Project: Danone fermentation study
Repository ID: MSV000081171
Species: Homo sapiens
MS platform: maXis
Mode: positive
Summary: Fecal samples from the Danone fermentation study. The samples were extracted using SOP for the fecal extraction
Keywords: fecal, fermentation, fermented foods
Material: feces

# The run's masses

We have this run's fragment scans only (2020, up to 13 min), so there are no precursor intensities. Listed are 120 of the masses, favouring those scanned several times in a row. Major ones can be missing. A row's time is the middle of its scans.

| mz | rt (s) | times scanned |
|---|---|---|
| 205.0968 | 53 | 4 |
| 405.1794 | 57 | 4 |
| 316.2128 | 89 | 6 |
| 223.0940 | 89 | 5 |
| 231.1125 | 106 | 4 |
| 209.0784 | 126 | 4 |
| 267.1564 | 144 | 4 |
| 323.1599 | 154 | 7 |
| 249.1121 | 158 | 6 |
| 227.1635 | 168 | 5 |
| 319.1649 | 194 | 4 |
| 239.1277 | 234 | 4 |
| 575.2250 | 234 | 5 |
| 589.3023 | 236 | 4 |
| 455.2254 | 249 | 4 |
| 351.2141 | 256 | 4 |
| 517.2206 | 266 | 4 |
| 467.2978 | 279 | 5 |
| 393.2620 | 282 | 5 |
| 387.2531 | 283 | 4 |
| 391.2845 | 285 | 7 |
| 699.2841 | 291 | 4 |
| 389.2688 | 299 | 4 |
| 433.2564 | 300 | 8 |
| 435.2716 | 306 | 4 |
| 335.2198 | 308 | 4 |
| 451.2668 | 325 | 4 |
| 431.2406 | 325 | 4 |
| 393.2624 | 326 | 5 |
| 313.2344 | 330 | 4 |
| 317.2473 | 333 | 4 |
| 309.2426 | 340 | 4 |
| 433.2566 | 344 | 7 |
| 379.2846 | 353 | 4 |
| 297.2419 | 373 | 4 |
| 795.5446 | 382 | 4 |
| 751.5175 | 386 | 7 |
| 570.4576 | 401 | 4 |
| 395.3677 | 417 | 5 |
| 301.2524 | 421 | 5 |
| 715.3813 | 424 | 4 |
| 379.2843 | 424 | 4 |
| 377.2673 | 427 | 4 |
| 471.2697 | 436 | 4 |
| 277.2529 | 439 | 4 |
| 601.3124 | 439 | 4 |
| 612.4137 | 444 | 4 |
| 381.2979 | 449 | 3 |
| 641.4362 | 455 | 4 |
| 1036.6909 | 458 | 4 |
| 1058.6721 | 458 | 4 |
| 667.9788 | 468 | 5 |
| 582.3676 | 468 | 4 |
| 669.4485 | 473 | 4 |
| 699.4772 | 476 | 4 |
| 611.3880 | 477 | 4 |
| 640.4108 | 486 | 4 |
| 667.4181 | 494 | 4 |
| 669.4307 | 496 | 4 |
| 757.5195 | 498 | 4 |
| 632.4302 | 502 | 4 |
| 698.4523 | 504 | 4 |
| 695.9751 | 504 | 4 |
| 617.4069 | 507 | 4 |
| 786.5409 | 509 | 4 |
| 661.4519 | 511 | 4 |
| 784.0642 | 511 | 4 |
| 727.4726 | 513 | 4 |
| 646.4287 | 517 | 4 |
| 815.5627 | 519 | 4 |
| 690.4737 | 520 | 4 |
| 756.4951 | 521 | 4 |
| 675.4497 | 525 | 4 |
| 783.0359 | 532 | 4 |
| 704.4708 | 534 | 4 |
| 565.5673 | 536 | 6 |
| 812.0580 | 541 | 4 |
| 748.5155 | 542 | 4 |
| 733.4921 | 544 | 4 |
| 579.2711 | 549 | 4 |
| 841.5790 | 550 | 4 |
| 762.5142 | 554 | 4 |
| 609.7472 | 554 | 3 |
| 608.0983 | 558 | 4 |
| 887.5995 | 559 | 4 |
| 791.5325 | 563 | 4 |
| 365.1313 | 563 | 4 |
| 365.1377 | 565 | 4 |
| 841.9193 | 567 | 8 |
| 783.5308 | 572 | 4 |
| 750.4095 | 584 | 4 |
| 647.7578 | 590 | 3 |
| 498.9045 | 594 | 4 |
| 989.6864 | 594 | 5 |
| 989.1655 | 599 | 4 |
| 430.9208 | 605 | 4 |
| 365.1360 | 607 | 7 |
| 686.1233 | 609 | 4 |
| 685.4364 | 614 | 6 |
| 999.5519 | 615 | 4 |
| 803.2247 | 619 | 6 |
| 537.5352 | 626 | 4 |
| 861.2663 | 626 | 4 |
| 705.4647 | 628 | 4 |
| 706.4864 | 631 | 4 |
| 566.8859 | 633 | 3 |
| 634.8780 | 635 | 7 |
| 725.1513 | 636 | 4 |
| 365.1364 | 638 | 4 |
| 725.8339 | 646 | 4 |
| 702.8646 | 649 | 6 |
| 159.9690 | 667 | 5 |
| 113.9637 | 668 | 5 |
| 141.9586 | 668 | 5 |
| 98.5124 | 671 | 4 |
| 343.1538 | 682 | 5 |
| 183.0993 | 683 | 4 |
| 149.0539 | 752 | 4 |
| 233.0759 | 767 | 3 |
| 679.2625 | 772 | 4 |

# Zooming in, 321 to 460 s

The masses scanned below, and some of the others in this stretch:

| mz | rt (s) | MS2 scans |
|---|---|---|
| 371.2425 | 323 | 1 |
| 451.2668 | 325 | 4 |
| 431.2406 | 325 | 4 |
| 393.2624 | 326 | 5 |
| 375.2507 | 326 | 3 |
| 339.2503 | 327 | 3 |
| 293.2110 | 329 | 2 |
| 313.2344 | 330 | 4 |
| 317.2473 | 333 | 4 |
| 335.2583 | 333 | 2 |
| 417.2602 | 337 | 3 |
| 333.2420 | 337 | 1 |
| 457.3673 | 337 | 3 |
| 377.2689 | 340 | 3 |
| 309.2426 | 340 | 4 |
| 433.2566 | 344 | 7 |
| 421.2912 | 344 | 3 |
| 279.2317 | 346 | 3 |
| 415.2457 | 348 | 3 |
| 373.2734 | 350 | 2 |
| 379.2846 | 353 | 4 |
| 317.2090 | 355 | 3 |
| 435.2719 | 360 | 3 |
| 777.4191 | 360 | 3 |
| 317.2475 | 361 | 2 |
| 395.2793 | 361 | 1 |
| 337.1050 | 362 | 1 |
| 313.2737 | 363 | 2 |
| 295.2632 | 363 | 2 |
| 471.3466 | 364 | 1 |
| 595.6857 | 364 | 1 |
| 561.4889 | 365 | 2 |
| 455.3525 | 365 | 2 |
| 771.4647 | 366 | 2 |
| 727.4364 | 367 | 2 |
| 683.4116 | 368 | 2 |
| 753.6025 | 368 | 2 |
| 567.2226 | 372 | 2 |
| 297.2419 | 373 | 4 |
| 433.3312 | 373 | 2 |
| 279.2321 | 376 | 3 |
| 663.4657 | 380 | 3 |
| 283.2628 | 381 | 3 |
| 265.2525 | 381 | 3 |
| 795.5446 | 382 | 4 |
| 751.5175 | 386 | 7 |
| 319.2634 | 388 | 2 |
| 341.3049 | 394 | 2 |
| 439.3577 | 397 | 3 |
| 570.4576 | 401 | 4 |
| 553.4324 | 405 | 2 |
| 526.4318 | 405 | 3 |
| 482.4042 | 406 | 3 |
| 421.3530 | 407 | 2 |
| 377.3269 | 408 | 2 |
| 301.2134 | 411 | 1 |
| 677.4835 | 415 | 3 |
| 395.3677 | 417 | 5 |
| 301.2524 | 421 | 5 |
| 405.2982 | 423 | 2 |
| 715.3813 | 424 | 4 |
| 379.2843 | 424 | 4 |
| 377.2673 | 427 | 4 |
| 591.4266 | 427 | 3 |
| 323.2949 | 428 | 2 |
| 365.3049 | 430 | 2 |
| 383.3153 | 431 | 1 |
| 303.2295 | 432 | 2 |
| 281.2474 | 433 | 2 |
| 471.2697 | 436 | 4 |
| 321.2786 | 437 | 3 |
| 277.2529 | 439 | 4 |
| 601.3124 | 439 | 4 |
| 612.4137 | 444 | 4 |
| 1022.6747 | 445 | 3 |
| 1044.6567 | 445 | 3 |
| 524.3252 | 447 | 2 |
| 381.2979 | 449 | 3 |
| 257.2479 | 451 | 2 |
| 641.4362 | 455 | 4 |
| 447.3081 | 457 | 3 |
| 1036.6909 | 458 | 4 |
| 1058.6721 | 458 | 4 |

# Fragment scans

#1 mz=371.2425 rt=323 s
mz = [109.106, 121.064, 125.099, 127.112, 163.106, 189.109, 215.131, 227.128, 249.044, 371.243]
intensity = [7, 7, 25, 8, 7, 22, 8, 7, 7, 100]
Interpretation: Tentative composition C20H35O6+. This scan alone may not settle the call.

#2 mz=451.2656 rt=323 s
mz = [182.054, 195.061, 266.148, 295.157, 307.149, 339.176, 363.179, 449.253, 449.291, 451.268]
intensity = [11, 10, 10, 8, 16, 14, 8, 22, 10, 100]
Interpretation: Not annotated.

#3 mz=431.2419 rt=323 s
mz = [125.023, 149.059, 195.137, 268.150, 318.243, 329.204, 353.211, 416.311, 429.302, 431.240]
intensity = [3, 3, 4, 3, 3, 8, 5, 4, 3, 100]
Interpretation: Tentative composition C23H36NaO6+. This scan alone may not settle the call.

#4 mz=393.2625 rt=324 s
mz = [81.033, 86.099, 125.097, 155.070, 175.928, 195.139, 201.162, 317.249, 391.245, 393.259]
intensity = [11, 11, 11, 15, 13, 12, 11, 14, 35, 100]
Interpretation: By mass alone: 155.070 C8H11O3+, 81.033 C5H5O+.

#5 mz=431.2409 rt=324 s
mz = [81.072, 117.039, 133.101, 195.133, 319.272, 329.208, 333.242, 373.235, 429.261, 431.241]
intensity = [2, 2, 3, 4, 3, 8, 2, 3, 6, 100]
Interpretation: Tentative composition C23H36NaO6+.

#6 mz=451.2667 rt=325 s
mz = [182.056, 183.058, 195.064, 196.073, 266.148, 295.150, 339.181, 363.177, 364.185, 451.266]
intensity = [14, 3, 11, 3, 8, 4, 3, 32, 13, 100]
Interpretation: No annotation.

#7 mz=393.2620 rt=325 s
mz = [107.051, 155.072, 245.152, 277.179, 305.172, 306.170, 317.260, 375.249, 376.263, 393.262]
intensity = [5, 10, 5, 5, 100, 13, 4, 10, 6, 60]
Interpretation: Tentative composition C23H37O5+. This scan alone may not settle the call.

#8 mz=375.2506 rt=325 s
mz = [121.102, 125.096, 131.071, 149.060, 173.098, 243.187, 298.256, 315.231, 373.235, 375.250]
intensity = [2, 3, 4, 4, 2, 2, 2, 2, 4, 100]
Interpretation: Tentative composition C21H36NaO4+. This scan alone may not settle the call.

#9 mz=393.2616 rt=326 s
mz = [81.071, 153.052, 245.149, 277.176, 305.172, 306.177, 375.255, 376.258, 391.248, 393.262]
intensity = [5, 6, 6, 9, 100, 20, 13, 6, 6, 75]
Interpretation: Tentative composition C21H38NaO5+.
Annotated peaks: 153.052: C6H10NaO3+; 277.176: C15H26NaO3+; 305.172: C16H26NaO4+ (loss of C5H12O); 393.262: C21H38NaO5+ (precursor)

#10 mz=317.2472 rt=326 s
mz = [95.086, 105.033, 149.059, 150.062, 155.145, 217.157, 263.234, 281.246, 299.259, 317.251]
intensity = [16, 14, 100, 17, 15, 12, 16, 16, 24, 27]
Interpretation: Composition C21H33O2+; not identified further.
Annotated peaks: 95.086: C7H11+; 105.033: C7H5O+; 149.059: C9H9O2+; 317.251: C21H33O2+ (precursor)

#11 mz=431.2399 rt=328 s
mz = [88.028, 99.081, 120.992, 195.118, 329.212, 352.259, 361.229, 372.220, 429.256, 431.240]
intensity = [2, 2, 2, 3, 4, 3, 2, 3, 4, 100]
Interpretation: Tentative composition C23H36NaO6+.

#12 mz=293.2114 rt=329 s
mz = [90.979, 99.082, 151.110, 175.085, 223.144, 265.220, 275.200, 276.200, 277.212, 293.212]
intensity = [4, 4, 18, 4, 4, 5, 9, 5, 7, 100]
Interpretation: Composition C18H29O3+; not identified further. This scan alone may not settle the call.

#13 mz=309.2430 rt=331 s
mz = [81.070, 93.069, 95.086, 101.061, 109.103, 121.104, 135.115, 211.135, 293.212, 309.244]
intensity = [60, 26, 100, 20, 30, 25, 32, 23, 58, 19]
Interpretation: Composition C19H33O3+; not identified further.
Annotated peaks: 81.070: C6H9+; 93.069: C7H9+; 95.086: C7H11+; 309.244: C19H33O3+ (precursor)

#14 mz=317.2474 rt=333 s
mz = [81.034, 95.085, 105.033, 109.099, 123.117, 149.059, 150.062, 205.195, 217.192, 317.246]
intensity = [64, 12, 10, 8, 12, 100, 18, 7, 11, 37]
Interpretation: Tentative composition C21H33O2+.
Annotated peaks: 81.034: C5H5O+; 95.085: C7H11+; 105.033: C7H5O+; 123.117: C9H15+; 149.059: C9H9O2+; 205.195: C15H25+

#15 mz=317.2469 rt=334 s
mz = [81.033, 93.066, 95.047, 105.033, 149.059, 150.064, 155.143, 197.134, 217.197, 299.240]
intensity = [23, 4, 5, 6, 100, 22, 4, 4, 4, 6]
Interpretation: Composition C21H33O2+; not identified further. This scan alone may not settle the call.
Annotated peaks: 81.033: C5H5O+; 105.033: C7H5O+; 149.059: C9H9O2+; 155.143: C10H19O+

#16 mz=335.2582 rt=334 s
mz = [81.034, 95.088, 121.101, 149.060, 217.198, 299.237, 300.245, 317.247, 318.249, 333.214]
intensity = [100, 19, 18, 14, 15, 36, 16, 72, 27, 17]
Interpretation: Composition C21H35O3+; not identified further.
Annotated peaks: 81.034: C5H5O+; 121.101: C9H13+; 149.060: C9H9O2+; 299.237: C21H31O+ (loss of 2 H2O); 300.245: C21H32O+•; 317.247: C21H33O2+ (loss of H2O)

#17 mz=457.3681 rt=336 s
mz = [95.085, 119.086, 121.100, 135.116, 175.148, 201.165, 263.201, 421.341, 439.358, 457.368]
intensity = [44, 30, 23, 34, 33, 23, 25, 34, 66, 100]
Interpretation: Ion C30H49O3+, likely [M+H]+ of C30H48O3; structure open.
Annotated peaks: 95.085: C7H11+; 119.086: C9H11+; 121.100: C9H13+; 135.116: C10H15+; 175.148: C13H19+; 263.201: C17H27O2+; 439.358: C30H47O2+ (loss of H2O); 457.368: C30H49O3+ (precursor)

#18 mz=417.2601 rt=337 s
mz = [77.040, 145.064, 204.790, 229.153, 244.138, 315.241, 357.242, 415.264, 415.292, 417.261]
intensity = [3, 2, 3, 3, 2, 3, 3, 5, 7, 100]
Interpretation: Tentative composition C23H38NaO5+. This scan alone may not settle the call.

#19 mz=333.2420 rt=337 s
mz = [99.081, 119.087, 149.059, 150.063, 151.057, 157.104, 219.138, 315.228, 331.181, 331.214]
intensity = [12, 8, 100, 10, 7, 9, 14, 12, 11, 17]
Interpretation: Composition C21H33O3+; not identified further.
Annotated peaks: 149.059: C9H9O2+; 219.138: C14H19O2+

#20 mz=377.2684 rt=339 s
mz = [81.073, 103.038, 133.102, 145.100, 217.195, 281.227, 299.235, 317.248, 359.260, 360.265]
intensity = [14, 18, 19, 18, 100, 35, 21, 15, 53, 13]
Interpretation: Composition C23H37O4+; not identified further.
Ranked candidates for C23H36O4 [M+H]+: CC(=O)OC1CCC2(C)C(CCC3C2CCC2(C)C3CCC2(O)C(C)=O)C1 0.07; CC(=O)OCC(=O)C1CCC2C3CCC4CC(O)CCC4(C)C3CCC12C 0.06; COC(=O)C1(C)CCCC2(C)C1CCC1(C)C3CCC(=O)OC3(C)CCC12 0.04; something else 0.83
Annotated peaks: 103.038: C4H7O3+; 133.102: C10H13+; 217.195: C16H25+; 281.227: C21H29+; 317.248: C21H33O2+ (loss of C2H4O2)

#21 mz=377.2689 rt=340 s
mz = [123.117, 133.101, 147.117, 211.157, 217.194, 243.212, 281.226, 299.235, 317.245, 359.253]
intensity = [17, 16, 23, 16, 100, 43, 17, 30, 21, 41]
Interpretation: Composition C23H37O4+; not identified further.
Ranked candidates for C23H36O4 [M+H]+: CC(=O)OCC(=O)C1CCC2C3CCC4CC(O)CCC4(C)C3CCC12C 0.14; CC(=O)OCC12CCC3C(CCC4CC(O)CCC43C)C1CCC2C(C)=O 0.08; 3-Acetyl-5alpha-androstane-3beta,17beta-diol 3-acetate, CC(=O)OC1(C(C)=O)CCC2(C)C(CCC3C4CCC(O)C4(C)CCC32)C1 0.07; something else 0.71
Annotated peaks: 123.117: C9H15+; 133.101: C10H13+; 147.117: C11H15+; 217.194: C16H25+; 243.212: C18H27+; 281.226: C21H29+

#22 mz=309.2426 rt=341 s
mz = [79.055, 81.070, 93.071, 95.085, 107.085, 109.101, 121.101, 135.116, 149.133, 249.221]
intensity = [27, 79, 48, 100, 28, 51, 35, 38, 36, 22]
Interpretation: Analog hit: Avocadene 1-acetate | C=CCCCCCCCCCCCC(O)CC(O)COC(C)=O | [M+H-H2O]+ | delta -2.0157 | -H2. Ion formula C19H33O3+. Treat the relationship as a lead only.
Annotated peaks: 79.055: C6H7+; 81.070: C6H9+; 95.085: C7H11+; 107.085: C8H11+; 109.101: C8H13+; 121.101: C9H13+; 135.116: C10H15+; 149.133: C11H17+; 249.221: C17H29O+ (loss of C2H4O2)

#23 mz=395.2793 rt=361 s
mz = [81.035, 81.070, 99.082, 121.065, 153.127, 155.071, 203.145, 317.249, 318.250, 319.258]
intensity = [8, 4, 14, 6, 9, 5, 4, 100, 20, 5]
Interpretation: Ion C23H39O5+, likely [M+H]+ of C23H38O5; structure open.
Annotated peaks: 81.070: C6H9+; 121.065: C8H9O+; 153.127: C10H17O+; 155.071: C8H11O3+; 317.249: C21H33O2+ (loss of C2H6O3)

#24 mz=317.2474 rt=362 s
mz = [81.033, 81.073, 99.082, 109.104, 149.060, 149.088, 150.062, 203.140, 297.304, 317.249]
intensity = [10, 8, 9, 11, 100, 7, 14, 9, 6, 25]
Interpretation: Ion C21H33O2+, likely [M+H]+ of C21H32O2; structure open.
Annotated peaks: 81.033: C5H5O+; 149.060: C9H9O2+; 317.249: C21H33O2+ (precursor)

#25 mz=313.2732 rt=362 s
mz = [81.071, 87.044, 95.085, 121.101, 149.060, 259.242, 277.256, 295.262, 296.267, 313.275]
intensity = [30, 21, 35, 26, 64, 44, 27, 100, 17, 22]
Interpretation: Composition C19H37O3+; not identified further.
Annotated peaks: 87.044: C4H7O2+; 95.085: C7H11+; 121.101: C9H13+; 259.242: C19H31+ (loss of 3 H2O); 295.262: C19H35O2+ (loss of H2O); 313.275: C19H37O3+ (precursor)

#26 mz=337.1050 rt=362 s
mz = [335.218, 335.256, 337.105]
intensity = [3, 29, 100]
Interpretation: Composition C18H18NaO5+; not identified further. This ion alone may not settle the call.

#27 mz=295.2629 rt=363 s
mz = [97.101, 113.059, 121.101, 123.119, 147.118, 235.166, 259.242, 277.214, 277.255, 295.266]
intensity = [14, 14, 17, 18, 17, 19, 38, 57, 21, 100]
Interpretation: Precursor loses 2 H2O to 259.242. By mass alone: 121.101 C9H13+, 113.059 C6H9O2+, 97.101 C7H13+.

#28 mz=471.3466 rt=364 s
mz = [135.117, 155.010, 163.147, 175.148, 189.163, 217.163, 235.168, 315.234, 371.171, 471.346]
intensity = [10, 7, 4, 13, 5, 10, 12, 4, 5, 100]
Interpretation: Tentatively enoxolone, CC1(C(=O)O)CCC2(C)CCC3(C)C(=CC(=O)C4C5(C)CCC(O)C(C)(C)C5CCC43C)C2C1 (C30H46O4, [M+H]+).

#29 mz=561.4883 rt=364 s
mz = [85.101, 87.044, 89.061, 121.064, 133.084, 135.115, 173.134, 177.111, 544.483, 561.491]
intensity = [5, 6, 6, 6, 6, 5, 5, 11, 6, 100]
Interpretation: By mass alone: 87.044 C4H7O2+, 85.101 C6H13+.

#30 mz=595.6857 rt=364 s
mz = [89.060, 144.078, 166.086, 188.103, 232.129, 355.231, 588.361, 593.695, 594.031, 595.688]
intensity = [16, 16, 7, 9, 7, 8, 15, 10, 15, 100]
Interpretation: By mass alone: 89.060 C4H9O2+. Possible markers: 89.060 (polyethylene glycol unit).

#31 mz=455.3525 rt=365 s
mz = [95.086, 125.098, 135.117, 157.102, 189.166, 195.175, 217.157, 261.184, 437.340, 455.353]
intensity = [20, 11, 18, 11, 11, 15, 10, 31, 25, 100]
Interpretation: Composition C30H47O3+; not identified further.

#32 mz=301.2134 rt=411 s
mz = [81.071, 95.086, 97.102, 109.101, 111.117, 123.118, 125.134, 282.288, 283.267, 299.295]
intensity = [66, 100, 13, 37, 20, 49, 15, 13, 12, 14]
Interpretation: Composition C18H30NaO2+; not identified further. This ion alone may not settle the call.
Annotated peaks: 81.071: C6H9+; 95.086: C7H11+; 109.101: C8H13+; 111.117: C8H15+; 123.118: C9H15+

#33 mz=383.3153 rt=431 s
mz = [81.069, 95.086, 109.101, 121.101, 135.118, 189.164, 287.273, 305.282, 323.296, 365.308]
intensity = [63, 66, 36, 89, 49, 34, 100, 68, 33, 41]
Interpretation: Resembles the [M+H]+ spectrum of Avocadene 1-acetate (C=CCCCCCCCCCCCC(O)CC(O)COC(C)=O, m/z 329.2686); the precursor differs by +C4H6. Formula C23H42O4, [M+H]+. The link is tentative.
Annotated peaks: 81.069: C6H9+; 95.086: C7H11+; 109.101: C8H13+; 121.101: C9H13+; 189.164: C14H21+; 287.273: C21H35+; 305.282: C21H37O+ (loss of C2H6O3)

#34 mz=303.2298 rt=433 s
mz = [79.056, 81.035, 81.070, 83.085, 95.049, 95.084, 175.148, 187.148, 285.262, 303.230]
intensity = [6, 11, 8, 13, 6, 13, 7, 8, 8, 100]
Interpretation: Composition C18H32NaO2+; not identified further. This ion alone may not settle the call.
Annotated peaks: 81.070: C6H9+; 83.085: C6H11+; 95.049: C6H7O+; 95.084: C7H11+; 175.148: C13H19+; 303.230: C18H32NaO2+ (precursor)

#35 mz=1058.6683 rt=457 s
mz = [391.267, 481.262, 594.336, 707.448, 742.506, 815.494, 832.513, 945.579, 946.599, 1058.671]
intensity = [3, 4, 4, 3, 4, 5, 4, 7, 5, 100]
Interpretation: Tentative composition C53H93N7NaO13+. Class: Peptidomimetics.
Ranked candidates for C53H93N7O13 [M+Na]+: Surfactin C, CC(C)CCCCCCCCCC1CC(O)=NC(CCC(=O)O)C(O)=NC(CC(C)C)C(O)=NC(CC(C)C)C(O)=NC(C(C)C)C(O)=NC(CC(=O)O)C(O)=NC(CC(C)C)C(O)=NC(CC(C)C)C(=O)O1 0.18; something else 0.82
Annotated peaks: 832.513: C40H71N7NaO10+; 1058.671: C53H93N7NaO13+ (precursor)

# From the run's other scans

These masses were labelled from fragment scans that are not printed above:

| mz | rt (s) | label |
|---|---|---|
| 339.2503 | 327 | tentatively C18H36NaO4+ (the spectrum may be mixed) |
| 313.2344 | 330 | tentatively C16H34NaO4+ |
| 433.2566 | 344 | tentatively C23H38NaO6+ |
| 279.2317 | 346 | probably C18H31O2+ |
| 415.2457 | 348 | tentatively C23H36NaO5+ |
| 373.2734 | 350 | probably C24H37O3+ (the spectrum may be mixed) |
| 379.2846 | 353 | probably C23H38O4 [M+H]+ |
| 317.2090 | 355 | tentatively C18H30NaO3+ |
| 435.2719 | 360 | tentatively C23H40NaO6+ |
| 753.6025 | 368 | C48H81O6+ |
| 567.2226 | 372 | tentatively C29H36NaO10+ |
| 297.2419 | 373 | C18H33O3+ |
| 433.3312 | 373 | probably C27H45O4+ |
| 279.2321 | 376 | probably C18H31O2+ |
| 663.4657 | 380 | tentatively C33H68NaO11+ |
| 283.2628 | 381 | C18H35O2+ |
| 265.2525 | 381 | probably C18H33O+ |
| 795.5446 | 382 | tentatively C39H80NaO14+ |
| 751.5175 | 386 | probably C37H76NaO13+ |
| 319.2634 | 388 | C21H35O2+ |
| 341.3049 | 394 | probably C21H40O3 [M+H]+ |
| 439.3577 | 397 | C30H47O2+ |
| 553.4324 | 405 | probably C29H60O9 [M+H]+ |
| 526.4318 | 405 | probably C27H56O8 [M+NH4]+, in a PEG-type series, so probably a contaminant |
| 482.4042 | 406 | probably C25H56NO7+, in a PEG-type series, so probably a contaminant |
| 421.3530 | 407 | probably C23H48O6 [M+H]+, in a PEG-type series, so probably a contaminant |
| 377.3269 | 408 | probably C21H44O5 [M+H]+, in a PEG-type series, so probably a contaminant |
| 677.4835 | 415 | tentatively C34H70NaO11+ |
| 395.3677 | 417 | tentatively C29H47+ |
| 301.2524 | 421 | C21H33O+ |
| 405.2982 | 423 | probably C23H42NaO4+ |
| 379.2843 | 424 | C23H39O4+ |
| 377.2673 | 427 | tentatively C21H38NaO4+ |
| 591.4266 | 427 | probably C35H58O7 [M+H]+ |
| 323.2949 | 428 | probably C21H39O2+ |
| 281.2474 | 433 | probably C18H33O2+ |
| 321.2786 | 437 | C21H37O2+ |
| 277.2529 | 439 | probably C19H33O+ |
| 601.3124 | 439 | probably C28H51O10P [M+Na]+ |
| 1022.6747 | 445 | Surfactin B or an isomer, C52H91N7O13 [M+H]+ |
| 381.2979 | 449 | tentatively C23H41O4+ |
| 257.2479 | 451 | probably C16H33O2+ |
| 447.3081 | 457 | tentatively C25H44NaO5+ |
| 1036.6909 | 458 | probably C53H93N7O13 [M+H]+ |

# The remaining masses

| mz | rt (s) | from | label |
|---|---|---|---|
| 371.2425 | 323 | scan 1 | tentatively C20H35O6+ |
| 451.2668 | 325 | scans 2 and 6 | no label |
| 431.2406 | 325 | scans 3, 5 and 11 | tentatively C23H36NaO6+ |
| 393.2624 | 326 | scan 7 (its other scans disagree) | tentatively C23H37O5+ |
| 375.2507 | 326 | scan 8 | tentatively C21H36NaO4+ |
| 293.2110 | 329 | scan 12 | probably C18H29O3+ |
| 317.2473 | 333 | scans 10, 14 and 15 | C21H33O2+ |
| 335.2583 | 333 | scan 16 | C21H35O3+ |
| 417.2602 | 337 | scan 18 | tentatively C23H38NaO5+ |
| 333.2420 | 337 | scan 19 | C21H33O3+ |
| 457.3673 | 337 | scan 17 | probably C30H48O3 [M+H]+ |
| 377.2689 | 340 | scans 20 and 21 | C23H37O4+ |
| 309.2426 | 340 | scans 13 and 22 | C19H33O3+ |
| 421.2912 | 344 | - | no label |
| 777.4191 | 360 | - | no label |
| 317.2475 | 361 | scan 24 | probably C21H32O2 [M+H]+ |
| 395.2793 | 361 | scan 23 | probably C23H38O5 [M+H]+ |
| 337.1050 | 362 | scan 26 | probably C18H18NaO5+ |
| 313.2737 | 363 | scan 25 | C19H37O3+ |
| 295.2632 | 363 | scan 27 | no label |
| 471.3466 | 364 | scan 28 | tentatively enoxolone, C30H46O4 [M+H]+ |
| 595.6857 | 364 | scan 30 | no label |
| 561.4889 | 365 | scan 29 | no label |
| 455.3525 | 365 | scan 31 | probably C30H47O3+ |
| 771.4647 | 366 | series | probably an ethoxylated polymer, in a series with steps of C2H4O |
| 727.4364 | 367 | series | probably an ethoxylated polymer, in a series with steps of C2H4O |
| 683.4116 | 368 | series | probably an ethoxylated polymer, in a series with steps of C2H4O |
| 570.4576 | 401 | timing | probably [M+NH4]+ of the molecule that gives 553.4324 (C29H60O9) |
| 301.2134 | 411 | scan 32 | probably C18H30NaO2+ |
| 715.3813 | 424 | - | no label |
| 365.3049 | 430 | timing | probably [M+H-H2O]+ of the molecule that gives 383.3153 (C23H42O4) |
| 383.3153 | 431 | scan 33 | probably C23H42O4 [M+H]+ |
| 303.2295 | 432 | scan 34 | probably C18H32NaO2+ |
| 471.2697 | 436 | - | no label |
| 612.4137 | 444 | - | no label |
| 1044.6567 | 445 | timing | probably [M+Na]+ of the molecule that gives 1022.6747 (Surfactin B or an isomer) |
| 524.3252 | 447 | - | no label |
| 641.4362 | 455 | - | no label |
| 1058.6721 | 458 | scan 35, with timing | probably [M+Na]+ of the molecule that gives 1036.6909 (C53H93N7O13) |

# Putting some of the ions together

- At 405 s, 2 masses probably come from one molecule, C29H60O9: 553.4324 [M+H]+ and 570.4576 [M+NH4]+.
- At 431 s, 2 masses probably come from one molecule, C23H42O4: 383.3153 [M+H]+ and 365.3049 [M+H-H2O]+.
- At 445 s, 2 masses probably come from one molecule, Surfactin B or an isomer (C52H91N7O13): 1022.6747 [M+H]+ and 1044.6567 [M+Na]+.
- At 458 s, 2 masses probably come from one molecule, C53H93N7O13: 1036.6909 [M+H]+ and 1058.6721 [M+Na]+.